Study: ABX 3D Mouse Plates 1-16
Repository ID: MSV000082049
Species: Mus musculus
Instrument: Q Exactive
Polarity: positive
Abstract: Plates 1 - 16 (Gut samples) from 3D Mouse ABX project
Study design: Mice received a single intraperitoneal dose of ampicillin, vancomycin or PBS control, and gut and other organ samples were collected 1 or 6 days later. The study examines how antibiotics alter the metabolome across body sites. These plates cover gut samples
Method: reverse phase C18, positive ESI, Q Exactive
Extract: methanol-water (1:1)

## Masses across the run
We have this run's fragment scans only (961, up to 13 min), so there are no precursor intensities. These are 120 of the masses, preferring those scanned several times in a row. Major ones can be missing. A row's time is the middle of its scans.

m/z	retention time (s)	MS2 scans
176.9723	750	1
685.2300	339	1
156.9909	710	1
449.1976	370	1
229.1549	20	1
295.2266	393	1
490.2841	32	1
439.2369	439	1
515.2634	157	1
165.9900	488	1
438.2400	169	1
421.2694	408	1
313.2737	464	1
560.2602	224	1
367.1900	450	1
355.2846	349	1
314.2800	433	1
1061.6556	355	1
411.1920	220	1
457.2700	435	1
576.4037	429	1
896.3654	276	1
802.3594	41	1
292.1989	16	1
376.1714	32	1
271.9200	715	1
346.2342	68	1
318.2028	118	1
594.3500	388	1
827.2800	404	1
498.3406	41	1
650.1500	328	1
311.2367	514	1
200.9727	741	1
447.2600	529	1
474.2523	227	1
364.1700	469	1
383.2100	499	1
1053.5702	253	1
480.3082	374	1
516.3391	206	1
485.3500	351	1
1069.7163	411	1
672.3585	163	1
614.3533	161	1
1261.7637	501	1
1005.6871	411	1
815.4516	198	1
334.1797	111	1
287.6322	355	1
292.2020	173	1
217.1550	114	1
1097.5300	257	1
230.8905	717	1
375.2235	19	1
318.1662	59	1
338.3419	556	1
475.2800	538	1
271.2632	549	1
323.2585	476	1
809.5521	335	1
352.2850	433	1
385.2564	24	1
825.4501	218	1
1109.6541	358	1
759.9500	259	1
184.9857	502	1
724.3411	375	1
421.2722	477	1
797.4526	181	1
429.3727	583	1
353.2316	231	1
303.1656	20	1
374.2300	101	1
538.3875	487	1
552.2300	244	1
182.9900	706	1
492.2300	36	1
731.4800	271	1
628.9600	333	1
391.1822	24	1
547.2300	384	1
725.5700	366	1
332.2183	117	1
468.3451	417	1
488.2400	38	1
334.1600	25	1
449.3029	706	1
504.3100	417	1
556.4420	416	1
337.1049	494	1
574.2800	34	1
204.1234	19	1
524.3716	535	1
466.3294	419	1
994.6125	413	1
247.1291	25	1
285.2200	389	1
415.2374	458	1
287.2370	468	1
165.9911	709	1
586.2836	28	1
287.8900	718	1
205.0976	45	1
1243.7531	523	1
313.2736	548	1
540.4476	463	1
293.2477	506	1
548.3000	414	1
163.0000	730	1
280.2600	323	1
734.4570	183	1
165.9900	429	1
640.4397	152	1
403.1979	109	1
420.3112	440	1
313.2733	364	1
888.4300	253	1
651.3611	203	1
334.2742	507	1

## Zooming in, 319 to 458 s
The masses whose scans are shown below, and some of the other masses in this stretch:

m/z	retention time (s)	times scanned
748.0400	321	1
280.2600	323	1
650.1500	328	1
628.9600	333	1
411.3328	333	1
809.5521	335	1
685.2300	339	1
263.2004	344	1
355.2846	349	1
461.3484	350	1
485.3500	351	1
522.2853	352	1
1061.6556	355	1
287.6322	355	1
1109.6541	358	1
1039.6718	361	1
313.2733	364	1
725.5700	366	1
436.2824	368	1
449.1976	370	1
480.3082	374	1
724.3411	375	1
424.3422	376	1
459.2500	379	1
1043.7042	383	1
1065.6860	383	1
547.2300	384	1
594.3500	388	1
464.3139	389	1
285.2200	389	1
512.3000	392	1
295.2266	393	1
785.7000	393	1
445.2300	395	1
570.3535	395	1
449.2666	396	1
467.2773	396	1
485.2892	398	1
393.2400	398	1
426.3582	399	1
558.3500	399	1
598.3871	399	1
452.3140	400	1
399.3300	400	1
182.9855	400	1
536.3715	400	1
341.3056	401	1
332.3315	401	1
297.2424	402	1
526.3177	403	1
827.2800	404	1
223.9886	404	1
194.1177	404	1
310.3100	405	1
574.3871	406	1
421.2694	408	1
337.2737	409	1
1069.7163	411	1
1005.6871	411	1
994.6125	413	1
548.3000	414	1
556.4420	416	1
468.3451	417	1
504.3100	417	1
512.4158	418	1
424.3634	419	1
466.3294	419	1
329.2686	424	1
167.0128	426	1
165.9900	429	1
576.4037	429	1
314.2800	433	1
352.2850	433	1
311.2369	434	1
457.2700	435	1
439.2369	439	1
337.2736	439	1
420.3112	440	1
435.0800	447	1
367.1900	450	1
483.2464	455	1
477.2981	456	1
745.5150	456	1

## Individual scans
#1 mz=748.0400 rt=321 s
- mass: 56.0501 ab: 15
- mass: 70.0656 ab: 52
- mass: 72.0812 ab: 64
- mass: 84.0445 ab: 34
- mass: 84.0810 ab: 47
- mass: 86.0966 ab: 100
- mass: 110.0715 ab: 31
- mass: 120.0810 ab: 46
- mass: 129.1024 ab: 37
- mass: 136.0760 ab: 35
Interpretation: Small ions: 136.0760 C8H10NO+, 129.1024 C6H13N2O+, 120.0810 C8H10N+, 110.0715 C5H8N3+, 86.0966 C5H12N+, 84.0810 C5H10N+, 84.0445 C4H6NO+, 72.0812 C4H10N+, 70.0656 C4H8N+, 56.0501 C3H6N+. Commonly read as 136.0760 (tyrosine immonium), 120.0810 (phenylalanine immonium), 110.0715 (histidine immonium), though other structures fit.

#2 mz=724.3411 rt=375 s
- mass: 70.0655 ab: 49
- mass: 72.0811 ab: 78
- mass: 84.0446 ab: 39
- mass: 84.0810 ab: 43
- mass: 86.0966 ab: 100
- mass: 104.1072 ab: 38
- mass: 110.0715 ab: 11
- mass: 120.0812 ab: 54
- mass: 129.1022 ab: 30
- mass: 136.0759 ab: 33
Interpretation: Small ions: 136.0759 C8H10NO+, 129.1022 C6H13N2O+, 120.0812 C8H10N+, 110.0715 C5H8N3+, 104.1072 C5H14NO+, 86.0966 C5H12N+, 84.0810 C5H10N+, 84.0446 C4H6NO+, 72.0811 C4H10N+, 70.0655 C4H8N+. Commonly read as 136.0759 (tyrosine immonium), 120.0812 (phenylalanine immonium), 104.1072 (choline), though other structures fit. Formula candidates: C33H50N5O13+, score 0.10.

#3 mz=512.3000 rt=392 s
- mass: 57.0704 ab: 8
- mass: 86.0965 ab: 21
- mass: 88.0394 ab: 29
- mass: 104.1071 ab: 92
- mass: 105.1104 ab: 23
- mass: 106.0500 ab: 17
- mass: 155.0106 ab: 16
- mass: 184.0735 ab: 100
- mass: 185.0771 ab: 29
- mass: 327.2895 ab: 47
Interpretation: A weak lead: LPS 17:0, C23H46NO9P, [M+H]+.
Assigned peaks: 327.2895 = C20H39O3+; 184.0735 = C5H15NO4P+; 155.0106 = C3H8O5P+; 106.0500 = C3H8NO3+; 104.1071 = C5H14NO+; 88.0394 = C3H6NO2+; 86.0965 = C5H12N+; 57.0704 = C4H9+

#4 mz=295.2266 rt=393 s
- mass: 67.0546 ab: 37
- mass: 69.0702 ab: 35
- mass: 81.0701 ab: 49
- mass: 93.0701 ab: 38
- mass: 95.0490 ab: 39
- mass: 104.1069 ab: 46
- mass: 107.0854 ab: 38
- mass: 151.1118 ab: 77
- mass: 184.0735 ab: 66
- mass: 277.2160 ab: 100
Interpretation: Mass differences fit H2O to 277.2160. Small ions: 151.1118 C10H15O+, 107.0854 C8H11+, 104.1069 C5H14NO+, 95.0490 C6H7O+, 93.0701 C7H9+, 81.0701 C6H9+, 69.0702 C5H9+, 67.0546 C5H7+. Commonly read as 104.1069 (choline), though other structures fit.

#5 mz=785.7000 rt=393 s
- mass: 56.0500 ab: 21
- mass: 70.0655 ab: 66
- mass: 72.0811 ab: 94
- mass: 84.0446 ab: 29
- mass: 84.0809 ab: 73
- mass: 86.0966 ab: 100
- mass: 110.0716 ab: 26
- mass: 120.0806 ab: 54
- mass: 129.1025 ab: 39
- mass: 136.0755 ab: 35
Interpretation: Small ions: 129.1025 C6H13N2O+, 120.0806 C8H10N+, 110.0716 C5H8N3+, 86.0966 C5H12N+, 84.0809 C5H10N+, 84.0446 C4H6NO+, 72.0811 C4H10N+, 70.0655 C4H8N+, 56.0500 C3H6N+. Commonly read as 120.0806 (phenylalanine immonium), 110.0716 (histidine immonium), 86.0966 (leucine or isoleucine immonium), though other structures fit.

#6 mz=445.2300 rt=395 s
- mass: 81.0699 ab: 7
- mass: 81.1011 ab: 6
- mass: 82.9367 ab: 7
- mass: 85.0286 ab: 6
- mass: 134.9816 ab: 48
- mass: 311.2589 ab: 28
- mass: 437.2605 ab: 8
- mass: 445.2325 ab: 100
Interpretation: Small ions: 85.0286 C4H5O2+, 81.0699 C6H9+.

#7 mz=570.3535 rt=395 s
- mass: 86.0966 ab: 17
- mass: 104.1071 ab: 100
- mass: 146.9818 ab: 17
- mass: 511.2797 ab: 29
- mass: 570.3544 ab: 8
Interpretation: A weak lead: LPC 20:2, C28H54NO7P, [M+Na]+.
Assigned peaks: 570.3544 = precursor; 511.2797 = C25H45NaO7P+ loss of C3H9N; 146.9818 = C2H5NaO4P+; 104.1071 = C5H14NO+; 86.0966 = C5H12N+

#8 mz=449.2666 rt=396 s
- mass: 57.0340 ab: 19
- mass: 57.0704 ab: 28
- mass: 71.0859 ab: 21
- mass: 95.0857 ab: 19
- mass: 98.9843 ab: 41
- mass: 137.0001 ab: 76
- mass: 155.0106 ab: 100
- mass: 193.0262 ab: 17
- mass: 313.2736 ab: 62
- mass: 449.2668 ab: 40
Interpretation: Likely formula C22H41O7P ([M+H]+, ion C22H42O7P+). Another ion of the same compound would help confirm this.
Assigned peaks: 449.2668 = precursor; 313.2736 = C19H37O3+; 193.0262 = C6H10O5P+; 155.0106 = C3H8O5P+; 137.0001 = C3H6O4P+; 98.9843 = H4O4P+; 95.0857 = C7H11+; 71.0859 = C5H11+; 57.0704 = C4H9+; 57.0340 = C3H5O+

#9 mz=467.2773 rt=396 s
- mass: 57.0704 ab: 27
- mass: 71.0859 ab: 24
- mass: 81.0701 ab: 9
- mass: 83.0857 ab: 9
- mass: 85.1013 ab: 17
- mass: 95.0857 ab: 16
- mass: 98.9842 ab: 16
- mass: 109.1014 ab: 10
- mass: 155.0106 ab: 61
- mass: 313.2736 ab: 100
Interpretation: Best ion formula, uncertain: C22H44O8P+. Likely class: Glycerophospholipids.
Assigned peaks: 313.2736 = C19H37O3+; 155.0106 = C3H8O5P+; 109.1014 = C8H13+; 98.9842 = H4O4P+; 95.0857 = C7H11+; 85.1013 = C6H13+; 83.0857 = C6H11+; 81.0701 = C6H9+; 71.0859 = C5H11+; 57.0704 = C4H9+

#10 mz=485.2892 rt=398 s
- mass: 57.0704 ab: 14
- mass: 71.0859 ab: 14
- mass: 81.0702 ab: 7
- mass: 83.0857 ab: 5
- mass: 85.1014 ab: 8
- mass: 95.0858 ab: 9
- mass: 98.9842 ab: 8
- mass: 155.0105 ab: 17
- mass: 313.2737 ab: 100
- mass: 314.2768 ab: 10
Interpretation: [M+H]+ of C22H45O9P. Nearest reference: LPG 16:0; the fit is partial.
Assigned peaks: 313.2737 = C19H37O3+; 155.0105 = C3H8O5P+

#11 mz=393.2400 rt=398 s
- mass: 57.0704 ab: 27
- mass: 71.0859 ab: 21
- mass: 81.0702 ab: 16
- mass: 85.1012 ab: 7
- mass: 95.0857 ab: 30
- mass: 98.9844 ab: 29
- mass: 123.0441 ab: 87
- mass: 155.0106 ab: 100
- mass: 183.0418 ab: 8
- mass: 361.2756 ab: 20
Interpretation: Composition C19H38O6P+; not identified further.
Assigned peaks: 183.0418 = C5H12O5P+; 155.0106 = C3H8O5P+; 123.0441 = C7H7O2+; 98.9844 = H4O4P+; 95.0857 = C7H11+; 85.1012 = C6H13+; 81.0702 = C6H9+; 71.0859 = C5H11+; 57.0704 = C4H9+

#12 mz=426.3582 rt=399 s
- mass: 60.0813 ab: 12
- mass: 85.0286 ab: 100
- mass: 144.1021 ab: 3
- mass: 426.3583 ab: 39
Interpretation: Composition C25H48NO4+; not identified further.
Assigned peaks: 426.3583 = precursor; 85.0286 = C4H5O2+; 60.0813 = C3H10N+

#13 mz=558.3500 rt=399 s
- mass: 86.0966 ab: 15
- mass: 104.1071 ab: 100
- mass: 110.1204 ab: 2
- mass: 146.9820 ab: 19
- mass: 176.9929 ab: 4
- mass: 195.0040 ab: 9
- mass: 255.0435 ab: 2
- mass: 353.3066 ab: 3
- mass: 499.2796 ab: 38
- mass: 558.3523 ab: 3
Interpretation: A weak lead: LPC 19:1, C27H54NO7P, [M+Na]+.
Assigned peaks: 558.3523 = precursor; 499.2796 = C24H45NaO7P+ loss of C3H9N; 195.0040 = C3H9NaO6P+; 176.9929 = C3H7NaO5P+; 146.9820 = C2H5NaO4P+; 104.1071 = C5H14NO+; 86.0966 = C5H12N+

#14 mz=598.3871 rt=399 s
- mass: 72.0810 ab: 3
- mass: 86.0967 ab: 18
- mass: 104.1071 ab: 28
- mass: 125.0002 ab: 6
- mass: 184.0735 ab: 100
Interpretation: Level 3: LPC 24:5 | C32H56NO7P | [M+H]+.
Assigned peaks: 184.0735 = C5H15NO4P+; 125.0002 = C2H6O4P+; 104.1071 = C5H14NO+; 86.0967 = C5H12N+

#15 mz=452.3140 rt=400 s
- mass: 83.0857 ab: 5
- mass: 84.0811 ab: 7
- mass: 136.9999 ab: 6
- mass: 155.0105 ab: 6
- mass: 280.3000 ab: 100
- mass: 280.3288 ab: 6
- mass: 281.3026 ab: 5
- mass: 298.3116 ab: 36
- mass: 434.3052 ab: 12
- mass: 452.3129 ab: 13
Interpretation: A weak lead: LPE O-17:1, C22H46NO6P, [M+H]+.
Assigned peaks: 452.3129 = precursor; 434.3052 = C22H45NO5P+ loss of H2O; 298.3116 = C19H40NO+; 280.3000 = C19H38N+; 155.0105 = C3H8O5P+; 136.9999 = C3H6O4P+; 84.0811 = C5H10N+; 83.0857 = C6H11+

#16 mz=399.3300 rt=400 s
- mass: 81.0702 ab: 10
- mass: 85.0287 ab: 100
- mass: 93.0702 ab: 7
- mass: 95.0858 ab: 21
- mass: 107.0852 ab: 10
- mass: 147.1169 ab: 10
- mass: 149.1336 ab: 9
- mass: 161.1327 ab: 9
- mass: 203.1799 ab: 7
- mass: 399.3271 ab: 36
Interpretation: Small ions: 161.1327 C12H17+, 147.1169 C11H15+, 107.0852 C8H11+, 95.0858 C7H11+, 93.0702 C7H9+, 85.0287 C4H5O2+, 81.0702 C6H9+.

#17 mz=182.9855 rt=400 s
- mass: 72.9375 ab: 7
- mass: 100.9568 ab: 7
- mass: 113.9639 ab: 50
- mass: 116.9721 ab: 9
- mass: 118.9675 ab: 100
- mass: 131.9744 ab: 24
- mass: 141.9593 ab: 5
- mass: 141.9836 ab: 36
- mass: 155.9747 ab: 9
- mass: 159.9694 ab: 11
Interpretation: Reads as inorganic or metal-containing ion.

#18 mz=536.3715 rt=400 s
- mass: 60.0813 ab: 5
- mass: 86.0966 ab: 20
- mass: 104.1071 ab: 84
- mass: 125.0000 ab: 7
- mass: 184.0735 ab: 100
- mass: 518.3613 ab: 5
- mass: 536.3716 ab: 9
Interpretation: Level 3: LPC 19:1 | C27H54NO7P | [M+H]+.
Assigned peaks: 536.3716 = precursor; 518.3613 = C27H53NO6P+ loss of H2O; 184.0735 = C5H15NO4P+; 125.0000 = C2H6O4P+; 104.1071 = C5H14NO+; 86.0966 = C5H12N+; 60.0813 = C3H10N+

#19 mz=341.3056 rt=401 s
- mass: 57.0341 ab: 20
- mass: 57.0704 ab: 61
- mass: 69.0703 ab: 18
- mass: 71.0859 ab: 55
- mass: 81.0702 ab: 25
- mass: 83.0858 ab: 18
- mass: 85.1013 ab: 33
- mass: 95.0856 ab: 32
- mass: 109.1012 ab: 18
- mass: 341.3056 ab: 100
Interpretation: Composition C21H41O3+; not identified further. Likely class: Glycerolipids.
Assigned peaks: 341.3056 = precursor; 109.1012 = C8H13+; 95.0856 = C7H11+; 85.1013 = C6H13+; 83.0858 = C6H11+; 81.0702 = C6H9+; 71.0859 = C5H11+; 69.0703 = C5H9+; 57.0704 = C4H9+; 57.0341 = C3H5O+

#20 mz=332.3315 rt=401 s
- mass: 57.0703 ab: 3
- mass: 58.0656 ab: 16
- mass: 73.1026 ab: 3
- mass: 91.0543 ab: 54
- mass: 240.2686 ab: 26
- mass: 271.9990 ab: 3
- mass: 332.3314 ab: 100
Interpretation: Composition C23H42N+; not identified further.
Assigned peaks: 332.3314 = precursor; 240.2686 = C16H34N+ loss of C7H8; 91.0543 = C7H7+; 58.0656 = C3H8N+; 57.0703 = C4H9+

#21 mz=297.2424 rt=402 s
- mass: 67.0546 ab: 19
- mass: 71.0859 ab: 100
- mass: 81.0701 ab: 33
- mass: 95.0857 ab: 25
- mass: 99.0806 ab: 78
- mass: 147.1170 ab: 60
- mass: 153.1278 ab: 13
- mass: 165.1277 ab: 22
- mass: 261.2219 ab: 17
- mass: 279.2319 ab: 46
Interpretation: Composition C18H33O3+; not identified further.
Assigned peaks: 279.2319 = C18H31O2+ loss of H2O; 261.2219 = C18H29O+ loss of 2 H2O; 165.1277 = C11H17O+; 153.1278 = C10H17O+; 147.1170 = C11H15+; 99.0806 = C6H11O+; 95.0857 = C7H11+; 81.0701 = C6H9+; 71.0859 = C5H11+; 67.0546 = C5H7+

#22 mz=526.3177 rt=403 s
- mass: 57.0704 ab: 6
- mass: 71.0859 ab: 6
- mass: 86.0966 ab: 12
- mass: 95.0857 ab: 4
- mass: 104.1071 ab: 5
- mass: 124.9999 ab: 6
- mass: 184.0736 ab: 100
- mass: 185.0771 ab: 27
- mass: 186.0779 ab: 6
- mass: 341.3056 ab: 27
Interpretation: Small ions: 86.0966 C5H12N+, 71.0859 C5H11+, 57.0704 C4H9+.

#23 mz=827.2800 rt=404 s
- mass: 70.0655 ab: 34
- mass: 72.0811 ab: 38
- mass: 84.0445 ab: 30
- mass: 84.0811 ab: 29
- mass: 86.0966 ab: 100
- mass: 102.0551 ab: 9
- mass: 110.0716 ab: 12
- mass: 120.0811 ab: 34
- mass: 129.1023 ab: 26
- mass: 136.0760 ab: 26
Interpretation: Small ions: 136.0760 C8H10NO+, 129.1023 C6H13N2O+, 120.0811 C8H10N+, 110.0716 C5H8N3+, 102.0551 C4H8NO2+, 86.0966 C5H12N+, 84.0811 C5H10N+, 84.0445 C4H6NO+, 72.0811 C4H10N+, 70.0655 C4H8N+. Commonly read as 136.0760 (tyrosine immonium), 120.0811 (phenylalanine immonium), 86.0966 (leucine or isoleucine immonium), though other structures fit.

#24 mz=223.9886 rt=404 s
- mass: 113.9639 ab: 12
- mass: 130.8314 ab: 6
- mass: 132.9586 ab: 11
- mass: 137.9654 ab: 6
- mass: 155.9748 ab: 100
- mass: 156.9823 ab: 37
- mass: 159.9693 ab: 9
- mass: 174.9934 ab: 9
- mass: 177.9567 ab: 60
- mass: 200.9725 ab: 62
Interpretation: Reads as inorganic or metal-containing ion.

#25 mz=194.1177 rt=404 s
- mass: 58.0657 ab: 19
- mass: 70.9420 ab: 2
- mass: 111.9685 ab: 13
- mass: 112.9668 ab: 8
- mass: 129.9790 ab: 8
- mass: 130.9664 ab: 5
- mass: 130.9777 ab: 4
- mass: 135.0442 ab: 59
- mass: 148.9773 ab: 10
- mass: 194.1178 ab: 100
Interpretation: Likely formula C11H16NO2 ([M]+, ion C11H16NO2+).
Structure candidates for C11H16NO2 [M]+, most likely first: (4-carboxyphenyl)methyl-trimethylazanium, C[N+](C)(C)Cc1ccc(C(=O)O)cc1 (0.52); other (0.48)
Assigned peaks: 194.1178 = precursor; 135.0442 = C8H7O2+ loss of C3H9N; 58.0657 = C3H8N+

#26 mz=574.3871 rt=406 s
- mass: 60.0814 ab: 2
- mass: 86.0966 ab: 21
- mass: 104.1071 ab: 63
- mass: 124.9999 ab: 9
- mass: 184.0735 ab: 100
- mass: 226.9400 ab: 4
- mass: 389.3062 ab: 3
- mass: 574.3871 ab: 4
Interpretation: Lipid: LPC 22:3 (C30H56NO7P, [M+H]+). The chain is known only by its carbons and double bonds.
Assigned peaks: 574.3871 = precursor; 184.0735 = C5H15NO4P+; 124.9999 = C2H6O4P+; 104.1071 = C5H14NO+; 86.0966 = C5H12N+

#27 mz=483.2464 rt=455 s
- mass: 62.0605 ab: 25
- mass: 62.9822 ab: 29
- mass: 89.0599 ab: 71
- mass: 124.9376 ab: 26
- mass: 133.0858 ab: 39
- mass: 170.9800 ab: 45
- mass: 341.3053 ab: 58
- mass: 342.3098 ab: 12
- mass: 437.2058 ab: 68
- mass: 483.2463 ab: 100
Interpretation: Mass differences fit C2H6O to 437.2058. Small ions: 133.0858 C6H13O3+, 89.0599 C4H9O2+, 62.0605 C2H8NO+. Commonly read as 133.0858 (polyethylene glycol unit), 89.0599 (polyethylene glycol unit), though other structures fit.

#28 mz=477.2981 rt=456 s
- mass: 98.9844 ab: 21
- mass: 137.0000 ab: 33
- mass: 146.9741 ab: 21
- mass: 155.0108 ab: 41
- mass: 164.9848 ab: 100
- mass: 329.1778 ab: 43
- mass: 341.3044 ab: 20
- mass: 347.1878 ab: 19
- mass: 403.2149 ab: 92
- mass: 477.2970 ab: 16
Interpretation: No annotation.

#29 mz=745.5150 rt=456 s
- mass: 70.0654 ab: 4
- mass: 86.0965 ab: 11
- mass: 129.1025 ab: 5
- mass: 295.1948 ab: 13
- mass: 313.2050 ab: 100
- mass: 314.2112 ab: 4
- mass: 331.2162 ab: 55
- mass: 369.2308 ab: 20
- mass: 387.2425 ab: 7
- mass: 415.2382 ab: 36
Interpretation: Small ions: 129.1025 C6H13N2O+, 86.0965 C5H12N+. Formula candidates: C46H69N2O6+, score 0.10.

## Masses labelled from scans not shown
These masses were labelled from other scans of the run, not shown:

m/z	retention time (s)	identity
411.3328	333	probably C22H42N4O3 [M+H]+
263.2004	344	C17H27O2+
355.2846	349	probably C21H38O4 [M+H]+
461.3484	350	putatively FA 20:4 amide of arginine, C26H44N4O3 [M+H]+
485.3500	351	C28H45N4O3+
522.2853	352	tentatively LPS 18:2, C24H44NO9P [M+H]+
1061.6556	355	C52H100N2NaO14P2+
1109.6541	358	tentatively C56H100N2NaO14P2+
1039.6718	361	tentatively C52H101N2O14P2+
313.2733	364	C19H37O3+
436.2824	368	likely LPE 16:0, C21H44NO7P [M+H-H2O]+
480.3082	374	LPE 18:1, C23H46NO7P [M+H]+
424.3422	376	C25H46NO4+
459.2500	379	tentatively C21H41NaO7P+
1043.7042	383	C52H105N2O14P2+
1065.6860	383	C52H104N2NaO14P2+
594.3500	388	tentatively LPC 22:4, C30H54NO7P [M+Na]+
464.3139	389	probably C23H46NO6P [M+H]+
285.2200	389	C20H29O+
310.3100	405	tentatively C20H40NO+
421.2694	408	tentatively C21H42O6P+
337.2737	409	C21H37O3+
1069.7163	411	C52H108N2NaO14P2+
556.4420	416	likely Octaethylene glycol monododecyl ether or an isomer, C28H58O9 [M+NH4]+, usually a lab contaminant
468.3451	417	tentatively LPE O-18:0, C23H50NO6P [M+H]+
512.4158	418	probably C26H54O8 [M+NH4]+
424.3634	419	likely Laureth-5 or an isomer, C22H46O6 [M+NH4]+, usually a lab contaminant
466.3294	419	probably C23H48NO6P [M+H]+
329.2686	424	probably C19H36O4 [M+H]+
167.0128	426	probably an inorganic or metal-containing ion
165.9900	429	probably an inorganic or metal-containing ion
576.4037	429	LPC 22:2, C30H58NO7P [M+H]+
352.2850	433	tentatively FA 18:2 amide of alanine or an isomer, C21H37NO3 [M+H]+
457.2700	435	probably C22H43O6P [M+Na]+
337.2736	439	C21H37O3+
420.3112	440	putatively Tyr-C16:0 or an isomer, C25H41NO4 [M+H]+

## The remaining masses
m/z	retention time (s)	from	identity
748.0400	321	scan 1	no label
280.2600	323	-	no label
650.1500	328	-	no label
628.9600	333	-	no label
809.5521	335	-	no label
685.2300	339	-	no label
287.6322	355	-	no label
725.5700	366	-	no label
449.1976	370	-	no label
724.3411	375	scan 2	no label
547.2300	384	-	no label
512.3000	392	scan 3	tentatively LPS 17:0, C23H46NO9P [M+H]+
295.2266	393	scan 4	no label
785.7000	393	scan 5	no label
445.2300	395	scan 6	no label
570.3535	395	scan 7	tentatively LPC 20:2, C28H54NO7P [M+Na]+
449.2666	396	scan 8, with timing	probably [M+H-2H2O]+ of the molecule that gives 485.2892 (tentatively LPG 16:0 or an isomer)
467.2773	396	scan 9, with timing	probably [M+H-H2O]+ of the molecule that gives 485.2892 (tentatively LPG 16:0 or an isomer)
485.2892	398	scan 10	tentatively LPG 16:0 or an isomer, C22H45O9P [M+H]+
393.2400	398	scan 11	C19H38O6P+
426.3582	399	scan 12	C25H48NO4+
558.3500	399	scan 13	tentatively LPC 19:1, C27H54NO7P [M+Na]+
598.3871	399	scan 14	LPC 24:5, C32H56NO7P [M+H]+
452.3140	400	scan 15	tentatively LPE O-17:1, C22H46NO6P [M+H]+
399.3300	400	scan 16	no label
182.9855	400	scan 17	probably an inorganic or metal-containing ion
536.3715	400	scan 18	LPC 19:1, C27H54NO7P [M+H]+
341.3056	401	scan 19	C21H41O3+
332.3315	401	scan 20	C23H42N+
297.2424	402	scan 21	C18H33O3+
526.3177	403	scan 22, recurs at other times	no label (perhaps background, or a peak's tail)
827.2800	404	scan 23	no label
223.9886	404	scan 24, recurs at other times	probably an inorganic or metal-containing ion (perhaps background, or a peak's tail)
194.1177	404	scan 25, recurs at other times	probably C11H16NO2 [M]+ (perhaps background, or a peak's tail)
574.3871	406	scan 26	LPC 22:3, C30H56NO7P [M+H]+
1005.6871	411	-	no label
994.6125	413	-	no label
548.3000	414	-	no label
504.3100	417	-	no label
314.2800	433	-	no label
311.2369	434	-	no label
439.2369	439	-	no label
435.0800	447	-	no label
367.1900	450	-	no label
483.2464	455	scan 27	no label
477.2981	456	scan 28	no label
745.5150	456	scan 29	no label

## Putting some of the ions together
- At 398 s, 3 masses probably come from one molecule, tentatively LPG 16:0 or an isomer (C22H45O9P): 485.2892 [M+H]+, 467.2773 [M+H-H2O]+ and 449.2666 [M+H-2H2O]+.